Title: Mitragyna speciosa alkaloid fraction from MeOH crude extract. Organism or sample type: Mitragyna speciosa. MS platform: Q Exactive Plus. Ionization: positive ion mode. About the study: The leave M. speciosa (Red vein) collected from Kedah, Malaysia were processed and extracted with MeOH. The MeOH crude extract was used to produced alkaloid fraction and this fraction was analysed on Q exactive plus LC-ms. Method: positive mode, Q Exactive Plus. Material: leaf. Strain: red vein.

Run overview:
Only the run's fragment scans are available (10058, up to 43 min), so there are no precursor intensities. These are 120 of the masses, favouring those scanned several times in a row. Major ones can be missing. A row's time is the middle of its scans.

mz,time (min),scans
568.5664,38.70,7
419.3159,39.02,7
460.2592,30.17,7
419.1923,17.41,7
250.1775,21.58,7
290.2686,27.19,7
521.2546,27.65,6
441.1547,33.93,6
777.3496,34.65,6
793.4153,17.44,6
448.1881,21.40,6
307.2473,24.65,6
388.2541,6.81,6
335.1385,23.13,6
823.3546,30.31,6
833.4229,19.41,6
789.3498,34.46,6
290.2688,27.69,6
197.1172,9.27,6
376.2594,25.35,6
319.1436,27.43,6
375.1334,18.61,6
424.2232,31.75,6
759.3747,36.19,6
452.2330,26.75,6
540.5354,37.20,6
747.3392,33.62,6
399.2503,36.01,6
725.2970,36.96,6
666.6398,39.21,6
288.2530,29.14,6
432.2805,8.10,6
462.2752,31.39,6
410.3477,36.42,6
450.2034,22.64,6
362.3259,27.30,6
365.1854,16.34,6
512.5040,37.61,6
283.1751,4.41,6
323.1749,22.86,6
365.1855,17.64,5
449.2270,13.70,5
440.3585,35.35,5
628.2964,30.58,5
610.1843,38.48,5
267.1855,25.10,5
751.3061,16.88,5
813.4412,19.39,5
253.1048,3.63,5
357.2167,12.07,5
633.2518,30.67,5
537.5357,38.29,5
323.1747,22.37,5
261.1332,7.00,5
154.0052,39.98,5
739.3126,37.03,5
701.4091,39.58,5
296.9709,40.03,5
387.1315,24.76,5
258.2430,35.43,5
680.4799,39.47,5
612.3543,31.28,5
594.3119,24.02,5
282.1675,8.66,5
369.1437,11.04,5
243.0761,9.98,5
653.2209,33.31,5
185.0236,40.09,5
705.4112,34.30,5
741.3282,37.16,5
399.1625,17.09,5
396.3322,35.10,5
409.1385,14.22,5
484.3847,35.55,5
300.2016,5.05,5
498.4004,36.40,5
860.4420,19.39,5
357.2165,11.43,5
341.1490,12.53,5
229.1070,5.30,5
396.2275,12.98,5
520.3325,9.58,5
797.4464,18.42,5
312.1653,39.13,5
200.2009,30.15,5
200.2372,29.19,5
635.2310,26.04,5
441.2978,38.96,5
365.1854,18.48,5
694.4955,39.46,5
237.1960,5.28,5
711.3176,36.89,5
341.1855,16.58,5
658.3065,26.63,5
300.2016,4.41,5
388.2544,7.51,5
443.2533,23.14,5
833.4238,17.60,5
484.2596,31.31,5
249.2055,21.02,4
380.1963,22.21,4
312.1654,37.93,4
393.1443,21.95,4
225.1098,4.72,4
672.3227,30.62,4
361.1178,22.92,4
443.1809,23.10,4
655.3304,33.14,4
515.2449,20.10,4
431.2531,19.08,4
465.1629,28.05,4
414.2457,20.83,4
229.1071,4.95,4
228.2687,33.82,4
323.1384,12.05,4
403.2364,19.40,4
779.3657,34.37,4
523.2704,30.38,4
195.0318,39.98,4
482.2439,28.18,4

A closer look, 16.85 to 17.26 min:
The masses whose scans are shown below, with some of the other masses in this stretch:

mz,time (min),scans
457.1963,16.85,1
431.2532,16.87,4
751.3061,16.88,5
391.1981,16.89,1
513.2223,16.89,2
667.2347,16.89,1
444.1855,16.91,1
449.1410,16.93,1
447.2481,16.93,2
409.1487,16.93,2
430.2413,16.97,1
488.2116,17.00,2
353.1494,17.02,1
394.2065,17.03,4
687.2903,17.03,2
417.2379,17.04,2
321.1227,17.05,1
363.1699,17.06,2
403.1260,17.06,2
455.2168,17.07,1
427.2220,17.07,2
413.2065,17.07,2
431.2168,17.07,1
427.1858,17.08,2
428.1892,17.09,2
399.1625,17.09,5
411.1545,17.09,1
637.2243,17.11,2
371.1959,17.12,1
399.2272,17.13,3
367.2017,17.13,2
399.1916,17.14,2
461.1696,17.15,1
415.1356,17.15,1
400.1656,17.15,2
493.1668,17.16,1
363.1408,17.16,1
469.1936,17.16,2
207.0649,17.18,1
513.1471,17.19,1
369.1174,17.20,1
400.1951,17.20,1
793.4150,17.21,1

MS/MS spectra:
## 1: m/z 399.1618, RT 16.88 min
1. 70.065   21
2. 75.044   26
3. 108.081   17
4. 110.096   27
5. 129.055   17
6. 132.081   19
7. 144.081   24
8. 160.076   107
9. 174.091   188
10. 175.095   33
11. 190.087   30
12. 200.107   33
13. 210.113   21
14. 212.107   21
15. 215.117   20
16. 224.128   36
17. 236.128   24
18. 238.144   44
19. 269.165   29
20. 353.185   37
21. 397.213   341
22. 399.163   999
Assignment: The ion is C17H28NaO9+. This ion alone may not settle the call.

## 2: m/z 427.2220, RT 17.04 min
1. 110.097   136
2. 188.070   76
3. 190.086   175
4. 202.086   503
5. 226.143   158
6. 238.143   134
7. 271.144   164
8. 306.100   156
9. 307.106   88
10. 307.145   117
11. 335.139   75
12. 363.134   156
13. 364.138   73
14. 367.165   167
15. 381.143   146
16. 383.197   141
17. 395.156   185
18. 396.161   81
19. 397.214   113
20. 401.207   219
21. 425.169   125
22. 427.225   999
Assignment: By mass alone: 110.097 C7H12N+.

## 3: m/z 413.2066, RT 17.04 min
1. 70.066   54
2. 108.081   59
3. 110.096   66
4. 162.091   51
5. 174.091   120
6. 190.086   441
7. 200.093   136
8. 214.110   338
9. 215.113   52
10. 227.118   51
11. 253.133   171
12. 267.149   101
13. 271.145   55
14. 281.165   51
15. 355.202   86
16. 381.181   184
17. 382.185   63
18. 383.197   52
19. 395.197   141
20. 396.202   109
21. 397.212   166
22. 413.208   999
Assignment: The ion is C23H29N2O5+. Confidence 1.00. Likely class: Corynanthean-type alkaloids. Possibly formed in the source.
Peak formulas, by exact mass: m/z 70.066 C4H8N+; m/z 108.081 C7H10N+; m/z 110.096 C7H12N+; m/z 162.091 C10H12NO+; m/z 174.091 C11H12NO+; m/z 190.086 C11H12NO2+; m/z 200.093 C12H12N2O+•; m/z 214.110 C13H14N2O+•; m/z 227.118 C14H15N2O+; m/z 253.133 C16H17N2O+; m/z 267.149 C17H19N2O+; m/z 271.145 C16H19N2O2+; m/z 281.165 C18H21N2O+; m/z 355.202 C21H27N2O3+; m/z 381.181 C22H25N2O4+; m/z 383.197 C22H27N2O4+; m/z 395.197 C23H27N2O4+; m/z 413.208 C23H29N2O5+ precursor

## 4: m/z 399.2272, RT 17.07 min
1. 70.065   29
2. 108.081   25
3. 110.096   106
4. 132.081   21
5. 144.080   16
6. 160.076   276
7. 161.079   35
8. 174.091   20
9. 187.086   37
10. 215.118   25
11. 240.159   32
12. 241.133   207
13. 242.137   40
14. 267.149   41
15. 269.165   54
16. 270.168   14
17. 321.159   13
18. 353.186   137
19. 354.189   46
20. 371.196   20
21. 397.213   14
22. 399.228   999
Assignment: Ion C23H31N2O4+, likely [M+H]+ of C23H30N2O4; structure open. Confidence 1.00. Likely class: Indolizidines.
Peak formulas, by exact mass: m/z 70.065 C4H8N+; m/z 108.081 C7H10N+; m/z 110.096 C7H12N+; m/z 132.081 C9H10N+; m/z 144.080 C10H10N+; m/z 160.076 C10H10NO+; m/z 174.091 C11H12NO+; m/z 187.086 C11H11N2O+; m/z 215.118 C13H15N2O+; m/z 240.159 C13H22NO3+; m/z 241.133 C15H17N2O+; m/z 267.149 C17H19N2O+; m/z 269.165 C17H21N2O+; m/z 321.159 C20H21N2O2+; m/z 353.186 C21H25N2O3+; m/z 371.196 C21H27N2O4+; m/z 399.228 C23H31N2O4+ precursor

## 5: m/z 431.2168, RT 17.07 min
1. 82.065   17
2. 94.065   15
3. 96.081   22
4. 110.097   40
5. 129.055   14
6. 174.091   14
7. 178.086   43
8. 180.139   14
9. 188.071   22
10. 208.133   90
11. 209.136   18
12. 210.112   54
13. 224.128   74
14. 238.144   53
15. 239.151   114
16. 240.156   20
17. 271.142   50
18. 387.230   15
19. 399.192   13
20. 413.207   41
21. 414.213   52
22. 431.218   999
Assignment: Ion C23H31N2O6+, likely [M+H]+ of C23H30N2O6; structure open. Confidence 0.97.
Peak formulas, by exact mass: m/z 82.065 C5H8N+; m/z 94.065 C6H8N+; m/z 96.081 C6H10N+; m/z 110.097 C7H12N+; m/z 129.055 C6H9O3+; m/z 174.091 C11H12NO+; m/z 178.086 C10H12NO2+; m/z 180.139 C11H18NO+; m/z 188.071 C11H10NO2+; m/z 208.133 C12H18NO2+; m/z 210.112 C11H16NO3+; m/z 224.128 C12H18NO3+; m/z 238.144 C13H20NO3+; m/z 239.151 C13H21NO3+•; m/z 271.142 C13H21NO5+•; m/z 387.230 C22H31N2O4+; m/z 399.192 C22H27N2O5+; m/z 413.207 C23H29N2O5+; m/z 414.213 C23H30N2O5+•; m/z 431.218 C23H31N2O6+ precursor

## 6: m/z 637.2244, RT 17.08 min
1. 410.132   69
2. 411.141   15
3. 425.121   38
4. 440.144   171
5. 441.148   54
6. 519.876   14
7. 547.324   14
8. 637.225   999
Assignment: Ion C32H38NaO12+, likely [M+Na]+ of C32H38O12; structure open. Confidence 0.98.
Peak formulas, by exact mass: m/z 410.132 C21H23NaO7+•; m/z 411.141 C21H24NaO7+; m/z 637.225 C32H38NaO12+ precursor
Possible structures for C32H38O12 [M+Na]+ (probability): buddlenol C, COc1cc(C(O)C(CO)Oc2c(OC)cc(C3OCC4C(c5cc(OC)c(O)c(OC)c5)OCC34)cc2OC)ccc1O: 0.43; COc1cc(C(O)C(OC)Oc2c(OC)cc(C3OCC4C(c5cc(OC)c(O)c(OC)c5)OCC34)cc2OC)ccc1O: 0.11; COc1cc(C2OCC3C(c4cc(OC)c(OC(CO)C(O)c5cccc(O)c5OC)c(OC)c4)OCC23)cc(OC)c1O: 0.07; COc1ccc(C(O)C(CO)Oc2c(OC)cc(C3OCC4C(c5cc(OC)c(O)c(OC)c5)OCC34)cc2OC)cc1O: 0.07; COc1cc(C(O)C(CO)Oc2c(OC)cc(C3OC(c4cc(OC)c(O)c(OC)c4)C4COCC34)cc2OC)ccc1O: 0.03; none of these: 0.29

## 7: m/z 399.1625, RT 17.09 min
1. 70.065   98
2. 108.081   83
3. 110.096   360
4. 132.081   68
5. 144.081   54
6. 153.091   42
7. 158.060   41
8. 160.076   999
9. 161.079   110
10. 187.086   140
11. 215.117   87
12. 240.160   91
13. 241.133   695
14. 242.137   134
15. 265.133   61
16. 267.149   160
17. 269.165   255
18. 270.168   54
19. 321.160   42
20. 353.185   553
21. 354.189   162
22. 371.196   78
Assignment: The ion is C17H28NaO9+. This ion alone may not settle the call.

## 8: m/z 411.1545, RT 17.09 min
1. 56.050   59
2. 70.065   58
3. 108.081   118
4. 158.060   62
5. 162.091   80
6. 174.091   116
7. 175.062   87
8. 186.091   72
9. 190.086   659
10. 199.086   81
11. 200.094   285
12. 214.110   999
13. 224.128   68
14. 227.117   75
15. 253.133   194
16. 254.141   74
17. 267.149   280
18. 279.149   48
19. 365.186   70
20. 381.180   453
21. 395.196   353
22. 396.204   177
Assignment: By mass alone: 108.081 C7H10N+, 70.065 C4H8N+, 56.050 C3H6N+.

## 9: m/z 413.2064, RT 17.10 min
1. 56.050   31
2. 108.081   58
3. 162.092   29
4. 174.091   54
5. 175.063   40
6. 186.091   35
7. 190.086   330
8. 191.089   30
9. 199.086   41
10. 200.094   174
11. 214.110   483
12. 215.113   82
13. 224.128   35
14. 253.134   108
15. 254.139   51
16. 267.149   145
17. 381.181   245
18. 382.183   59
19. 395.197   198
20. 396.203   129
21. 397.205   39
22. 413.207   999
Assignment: Ion C23H29N2O5+, likely [M+H]+ of C23H28N2O5; structure open. Confidence 0.99.
Peak formulas, by exact mass: m/z 56.050 C3H6N+; m/z 108.081 C7H10N+; m/z 162.092 C10H12NO+; m/z 174.091 C11H12NO+; m/z 186.091 C12H12NO+; m/z 190.086 C11H12NO2+; m/z 199.086 C12H11N2O+; m/z 200.094 C12H12N2O+•; m/z 214.110 C13H14N2O+•; m/z 224.128 C12H18NO3+; m/z 253.134 C16H17N2O+; m/z 267.149 C17H19N2O+; m/z 381.181 C22H25N2O4+; m/z 395.197 C23H27N2O4+; m/z 396.203 C23H28N2O4+•; m/z 413.207 C23H29N2O5+ precursor

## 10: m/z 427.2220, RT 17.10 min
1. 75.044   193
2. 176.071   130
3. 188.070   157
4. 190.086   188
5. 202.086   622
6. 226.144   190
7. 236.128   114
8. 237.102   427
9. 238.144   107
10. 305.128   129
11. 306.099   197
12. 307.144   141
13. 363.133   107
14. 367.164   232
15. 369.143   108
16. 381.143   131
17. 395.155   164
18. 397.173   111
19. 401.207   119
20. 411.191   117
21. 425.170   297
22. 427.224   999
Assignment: By mass alone: 75.044 C3H7O2+.

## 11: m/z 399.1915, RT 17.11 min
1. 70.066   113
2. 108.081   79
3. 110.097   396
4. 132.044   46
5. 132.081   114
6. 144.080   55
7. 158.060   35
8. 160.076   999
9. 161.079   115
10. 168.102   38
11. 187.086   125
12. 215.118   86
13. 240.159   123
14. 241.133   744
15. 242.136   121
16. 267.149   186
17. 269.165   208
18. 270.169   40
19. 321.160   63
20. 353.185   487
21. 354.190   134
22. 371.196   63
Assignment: The ion is C22H27N2O5+. Possibly formed in the source. Confidence 1.00.
Peak formulas, by exact mass: m/z 70.066 C4H8N+; m/z 108.081 C7H10N+; m/z 110.097 C7H12N+; m/z 132.044 C8H6NO+; m/z 132.081 C9H10N+; m/z 144.080 C10H10N+; m/z 160.076 C10H10NO+; m/z 187.086 C11H11N2O+; m/z 215.118 C13H15N2O+; m/z 240.159 C13H22NO3+; m/z 241.133 C15H17N2O+; m/z 267.149 C17H19N2O+; m/z 269.165 C17H21N2O+; m/z 321.160 C20H21N2O2+; m/z 353.185 C21H25N2O3+; m/z 371.196 C21H27N2O4+

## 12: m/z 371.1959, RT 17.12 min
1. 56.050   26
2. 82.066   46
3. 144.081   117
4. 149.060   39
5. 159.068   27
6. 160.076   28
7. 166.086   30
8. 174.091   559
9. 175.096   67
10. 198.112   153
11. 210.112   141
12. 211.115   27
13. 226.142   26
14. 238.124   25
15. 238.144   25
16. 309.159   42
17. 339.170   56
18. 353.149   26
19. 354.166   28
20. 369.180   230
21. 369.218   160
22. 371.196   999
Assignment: Ion C21H27N2O4+, likely [M+H]+ of C21H26N2O4; structure open. Confidence 0.94.
Peak formulas, by exact mass: m/z 56.050 C3H6N+; m/z 82.066 C5H8N+; m/z 144.081 C10H10N+; m/z 149.060 C9H9O2+; m/z 160.076 C10H10NO+; m/z 166.086 C9H12NO2+; m/z 174.091 C11H12NO+; m/z 198.112 C10H16NO3+; m/z 210.112 C11H16NO3+; m/z 238.124 C16H16NO+; m/z 238.144 C13H20NO3+; m/z 309.159 C19H21N2O2+; m/z 339.170 C20H23N2O3+; m/z 371.196 C21H27N2O4+ precursor

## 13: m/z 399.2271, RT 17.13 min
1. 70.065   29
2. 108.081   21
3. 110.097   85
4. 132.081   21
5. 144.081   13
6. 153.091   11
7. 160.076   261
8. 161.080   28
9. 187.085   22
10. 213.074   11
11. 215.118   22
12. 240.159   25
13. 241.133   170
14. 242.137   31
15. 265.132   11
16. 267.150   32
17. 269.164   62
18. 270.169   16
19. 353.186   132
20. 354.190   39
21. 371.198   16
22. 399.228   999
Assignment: Ion C23H31N2O4+, likely [M+H]+ of C23H30N2O4; structure open. Confidence 1.00. Likely class: Indolizidines.
Peak formulas, by exact mass: m/z 70.065 C4H8N+; m/z 108.081 C7H10N+; m/z 110.097 C7H12N+; m/z 132.081 C9H10N+; m/z 144.081 C10H10N+; m/z 153.091 C9H13O2+; m/z 160.076 C10H10NO+; m/z 215.118 C13H15N2O+; m/z 240.159 C13H22NO3+; m/z 241.133 C15H17N2O+; m/z 265.132 C17H17N2O+; m/z 267.150 C17H19N2O+; m/z 269.164 C17H21N2O+; m/z 353.186 C21H25N2O3+; m/z 371.198 C21H27N2O4+; m/z 399.228 C23H31N2O4+ precursor

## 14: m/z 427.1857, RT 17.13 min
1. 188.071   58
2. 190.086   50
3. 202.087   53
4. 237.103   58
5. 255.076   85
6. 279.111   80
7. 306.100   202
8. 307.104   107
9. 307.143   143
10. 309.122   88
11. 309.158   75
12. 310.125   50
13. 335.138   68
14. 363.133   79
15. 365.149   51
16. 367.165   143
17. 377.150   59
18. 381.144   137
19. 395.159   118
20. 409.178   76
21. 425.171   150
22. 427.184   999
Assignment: Ion C23H27N2O6+, likely [M+H]+ of C23H26N2O6; structure open. Confidence 0.83.
Peak formulas, by exact mass: m/z 188.071 C11H10NO2+; m/z 190.086 C11H12NO2+; m/z 202.087 C12H12NO2+; m/z 237.103 C15H13N2O+; m/z 255.076 C14H11N2O3+; m/z 279.111 C17H15N2O2+; m/z 306.100 C18H14N2O3+•; m/z 307.104 C15H17NO6+•; m/z 307.143 C19H19N2O2+; m/z 309.158 C19H21N2O2+; m/z 335.138 C20H19N2O3+; m/z 363.133 C21H19N2O4+; m/z 365.149 C21H21N2O4+; m/z 367.165 C21H23N2O4+; m/z 377.150 C22H21N2O4+; m/z 381.144 C21H21N2O5+; m/z 395.159 C22H23N2O5+; m/z 409.178 C23H25N2O5+; m/z 427.184 C23H27N2O6+ precursor
Possible structures for C23H26N2O6 [M+H]+ (probability): Kopsaporine, COC(=O)N1c2ccccc2C23CCN4CC=CC5(CCC12C(O)(C(=O)OC)C5O)C43: 0.06; COC(=O)C1=COC(C)C2CN3Cc4c([nH]c5cc(OC)c(OC)cc5c4=O)C3CC12: 0.04; none of these: 0.90

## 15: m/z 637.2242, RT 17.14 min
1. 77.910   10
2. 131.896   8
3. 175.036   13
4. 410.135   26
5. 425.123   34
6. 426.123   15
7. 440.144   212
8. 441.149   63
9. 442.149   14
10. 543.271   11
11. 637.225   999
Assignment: Ion C32H38NaO12+, likely [M+Na]+ of C32H38O12; structure open. Confidence 0.97. Likely class: Furanoid lignans.
Peak formulas, by exact mass: m/z 175.036 C8H8NaO3+; m/z 440.144 C22H25NaO8+•; m/z 637.225 C32H38NaO12+ precursor
Possible structures for C32H38O12 [M+Na]+ (probability): buddlenol C, COc1cc(C(O)C(CO)Oc2c(OC)cc(C3OCC4C(c5cc(OC)c(O)c(OC)c5)OCC34)cc2OC)ccc1O: 0.43; COc1cc(C(O)C(OC)Oc2c(OC)cc(C3OCC4C(c5cc(OC)c(O)c(OC)c5)OCC34)cc2OC)ccc1O: 0.11; COc1cc(C2OCC3C(c4cc(OC)c(OC(CO)C(O)c5cccc(O)c5OC)c(OC)c4)OCC23)cc(OC)c1O: 0.07; COc1ccc(C(O)C(CO)Oc2c(OC)cc(C3OCC4C(c5cc(OC)c(O)c(OC)c5)OCC34)cc2OC)cc1O: 0.07; COc1cc(C(O)C(CO)Oc2c(OC)cc(C3OC(c4cc(OC)c(O)c(OC)c4)C4COCC34)cc2OC)ccc1O: 0.03; none of these: 0.29

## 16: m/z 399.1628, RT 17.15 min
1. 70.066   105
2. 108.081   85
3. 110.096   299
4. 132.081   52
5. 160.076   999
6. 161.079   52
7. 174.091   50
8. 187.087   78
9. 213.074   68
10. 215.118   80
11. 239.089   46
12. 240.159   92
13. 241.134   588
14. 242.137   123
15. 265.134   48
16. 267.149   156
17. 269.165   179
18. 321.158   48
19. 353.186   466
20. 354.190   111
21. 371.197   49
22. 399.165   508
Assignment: By mass alone: 132.081 C9H10N+, 110.096 C7H12N+, 108.081 C7H10N+, 70.066 C4H8N+.

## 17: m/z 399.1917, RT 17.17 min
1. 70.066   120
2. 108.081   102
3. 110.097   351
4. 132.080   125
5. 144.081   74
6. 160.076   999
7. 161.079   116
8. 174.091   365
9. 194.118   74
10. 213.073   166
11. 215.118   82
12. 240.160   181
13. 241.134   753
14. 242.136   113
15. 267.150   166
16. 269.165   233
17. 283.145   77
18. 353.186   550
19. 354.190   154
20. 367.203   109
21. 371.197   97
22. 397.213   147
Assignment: Ion C22H27N2O5+, likely [M+H]+ of C22H26N2O5; structure open. Confidence 0.99.
Peak formulas, by exact mass: m/z 70.066 C4H8N+; m/z 108.081 C7H10N+; m/z 110.097 C7H12N+; m/z 132.080 C9H10N+; m/z 144.081 C10H10N+; m/z 160.076 C10H10NO+; m/z 174.091 C11H12NO+; m/z 194.118 C11H16NO2+; m/z 215.118 C13H15N2O+; m/z 240.160 C13H22NO3+; m/z 241.134 C15H17N2O+; m/z 267.150 C17H19N2O+; m/z 269.165 C17H21N2O+; m/z 283.145 C17H19N2O2+; m/z 353.186 C21H25N2O3+; m/z 371.197 C21H27N2O4+

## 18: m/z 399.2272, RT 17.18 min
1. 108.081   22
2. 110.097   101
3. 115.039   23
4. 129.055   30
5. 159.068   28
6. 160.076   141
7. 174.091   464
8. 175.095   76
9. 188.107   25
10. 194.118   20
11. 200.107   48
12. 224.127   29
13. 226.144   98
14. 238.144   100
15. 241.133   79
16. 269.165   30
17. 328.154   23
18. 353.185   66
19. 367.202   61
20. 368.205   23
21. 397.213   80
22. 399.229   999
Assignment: C23H30N2O4, [M+H]+: Mitragynine or an isomer (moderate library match). C1C(CC)C(C(=COC)C(=O)OC)CC2c3[nH]c4cccc(OC)c4c3CCN12.
Peak formulas, by exact mass: m/z 110.097 C7H12N+; m/z 129.055 C6H9O3+; m/z 160.076 C10H10NO+; m/z 174.091 C11H12NO+; m/z 194.118 C11H16NO2+; m/z 200.107 C13H14NO+; m/z 226.144 C12H20NO3+; m/z 238.144 C13H20NO3+; m/z 328.154 C19H22NO4+; m/z 367.202 C22H27N2O3+; m/z 399.229 C23H31N2O4+ precursor

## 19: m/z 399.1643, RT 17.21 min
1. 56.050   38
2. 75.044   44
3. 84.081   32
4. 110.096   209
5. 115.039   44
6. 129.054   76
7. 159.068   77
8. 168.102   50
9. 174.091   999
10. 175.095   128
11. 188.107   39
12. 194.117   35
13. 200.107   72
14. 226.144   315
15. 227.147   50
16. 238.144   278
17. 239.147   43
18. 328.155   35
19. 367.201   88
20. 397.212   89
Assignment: Best ion formula, uncertain: C17H28NaO9+. This ion alone may not settle the call. Some main peaks are unassigned, so the spectrum may be mixed.

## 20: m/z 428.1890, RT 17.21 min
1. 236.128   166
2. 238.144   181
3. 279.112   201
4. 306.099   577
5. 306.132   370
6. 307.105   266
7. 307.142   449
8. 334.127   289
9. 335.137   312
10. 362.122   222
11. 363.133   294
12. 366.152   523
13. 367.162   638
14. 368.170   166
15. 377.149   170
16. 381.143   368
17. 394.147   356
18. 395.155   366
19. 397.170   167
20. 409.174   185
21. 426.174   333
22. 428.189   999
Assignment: Best ion formula, uncertain: C23H27N2O6+. What was isolated is the M+1 isotope of that ion. Confidence 0.76.

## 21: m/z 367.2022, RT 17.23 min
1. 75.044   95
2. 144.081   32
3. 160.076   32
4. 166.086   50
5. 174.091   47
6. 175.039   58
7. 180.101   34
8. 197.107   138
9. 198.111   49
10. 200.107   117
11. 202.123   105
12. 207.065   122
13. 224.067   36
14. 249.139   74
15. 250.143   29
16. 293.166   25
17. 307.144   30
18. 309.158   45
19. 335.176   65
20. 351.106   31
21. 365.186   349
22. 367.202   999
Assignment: Best ion formula, uncertain: C22H27N2O3+. Confidence 0.85.
Peak formulas, by exact mass: m/z 75.044 C3H7O2+; m/z 144.081 C10H10N+; m/z 160.076 C10H10NO+; m/z 166.086 C9H12NO2+; m/z 174.091 C11H12NO+; m/z 175.039 C10H7O3+; m/z 180.101 C10H14NO2+; m/z 197.107 C13H13N2+; m/z 200.107 C13H14NO+; m/z 202.123 C13H16NO+; m/z 249.139 C17H17N2+; m/z 293.166 C19H21N2O+; m/z 307.144 C19H19N2O2+; m/z 335.176 C21H23N2O2+; m/z 367.202 C22H27N2O3+ precursor
Possible structures (probability): 16-methoxy-tabersonine, CCC12C=CCN3CCC4(C(=C(C(=O)OC)C1)Nc1cc(OC)ccc14)C32 as [M+H]+: 0.24; Venenatine, COC(=O)C1C(O)CCC2CN3CCc4c([nH]c5cccc(OC)c45)C3CC21 as [M+H-H2O]+: 0.03; none of these: 0.73

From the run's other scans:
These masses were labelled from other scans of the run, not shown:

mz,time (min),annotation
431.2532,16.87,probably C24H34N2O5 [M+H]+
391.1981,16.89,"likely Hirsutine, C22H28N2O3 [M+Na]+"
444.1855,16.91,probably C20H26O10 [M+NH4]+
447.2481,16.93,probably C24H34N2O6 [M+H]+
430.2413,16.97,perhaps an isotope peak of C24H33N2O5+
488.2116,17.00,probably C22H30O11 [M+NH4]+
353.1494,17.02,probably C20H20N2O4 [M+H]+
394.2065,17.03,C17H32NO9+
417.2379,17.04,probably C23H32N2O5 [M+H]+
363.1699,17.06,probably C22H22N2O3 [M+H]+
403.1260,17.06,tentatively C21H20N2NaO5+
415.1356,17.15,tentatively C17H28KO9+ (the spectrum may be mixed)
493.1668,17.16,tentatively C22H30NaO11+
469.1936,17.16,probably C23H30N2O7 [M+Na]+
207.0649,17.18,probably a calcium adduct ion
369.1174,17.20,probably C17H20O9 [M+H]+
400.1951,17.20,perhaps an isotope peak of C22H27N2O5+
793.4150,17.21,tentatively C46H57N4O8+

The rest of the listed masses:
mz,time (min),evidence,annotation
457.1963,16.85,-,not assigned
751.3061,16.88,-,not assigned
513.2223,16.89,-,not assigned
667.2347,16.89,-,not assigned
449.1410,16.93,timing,probably [M+Na]+ of the molecule that gives 444.1855 (C20H26O10)
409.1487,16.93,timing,probably [M+H-H2O]+ of the molecule that gives 444.1855 (C20H26O10)
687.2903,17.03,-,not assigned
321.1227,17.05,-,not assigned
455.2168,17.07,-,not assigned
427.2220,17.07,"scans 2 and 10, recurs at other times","not assigned (perhaps background, or a peak's tail)"
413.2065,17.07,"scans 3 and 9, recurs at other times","probably C23H28N2O5 [M+H]+ (perhaps background, or a peak's tail)"
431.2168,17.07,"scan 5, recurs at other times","probably C23H30N2O6 [M+H]+ (perhaps background, or a peak's tail)"
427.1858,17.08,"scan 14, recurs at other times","probably C23H26N2O6 [M+H]+ (perhaps background, or a peak's tail)"
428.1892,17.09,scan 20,perhaps an isotope peak of C23H27N2O6+
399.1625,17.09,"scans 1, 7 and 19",probably C17H28NaO9+
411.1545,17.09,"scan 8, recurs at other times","not assigned (perhaps background, or a peak's tail)"
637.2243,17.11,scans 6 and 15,probably C32H38O12 [M+Na]+
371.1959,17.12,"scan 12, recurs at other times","probably C21H26N2O4 [M+H]+ (perhaps background, or a peak's tail)"
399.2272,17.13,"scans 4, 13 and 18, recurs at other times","tentatively Mitragynine or an isomer, C23H30N2O4 [M+H]+ (perhaps background, or a peak's tail)"
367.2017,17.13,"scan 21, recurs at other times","tentatively C22H27N2O3+ (perhaps background, or a peak's tail)"
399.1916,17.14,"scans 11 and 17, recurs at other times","probably C22H26N2O5 [M+H]+ (perhaps background, or a peak's tail)"
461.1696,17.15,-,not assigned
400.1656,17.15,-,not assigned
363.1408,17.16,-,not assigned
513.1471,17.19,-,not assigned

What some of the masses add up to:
- At 16.91 min, 3 masses probably come from one molecule, C20H26O10: 444.1855 [M+NH4]+, 449.1410 [M+Na]+ and 409.1487 [M+H-H2O]+.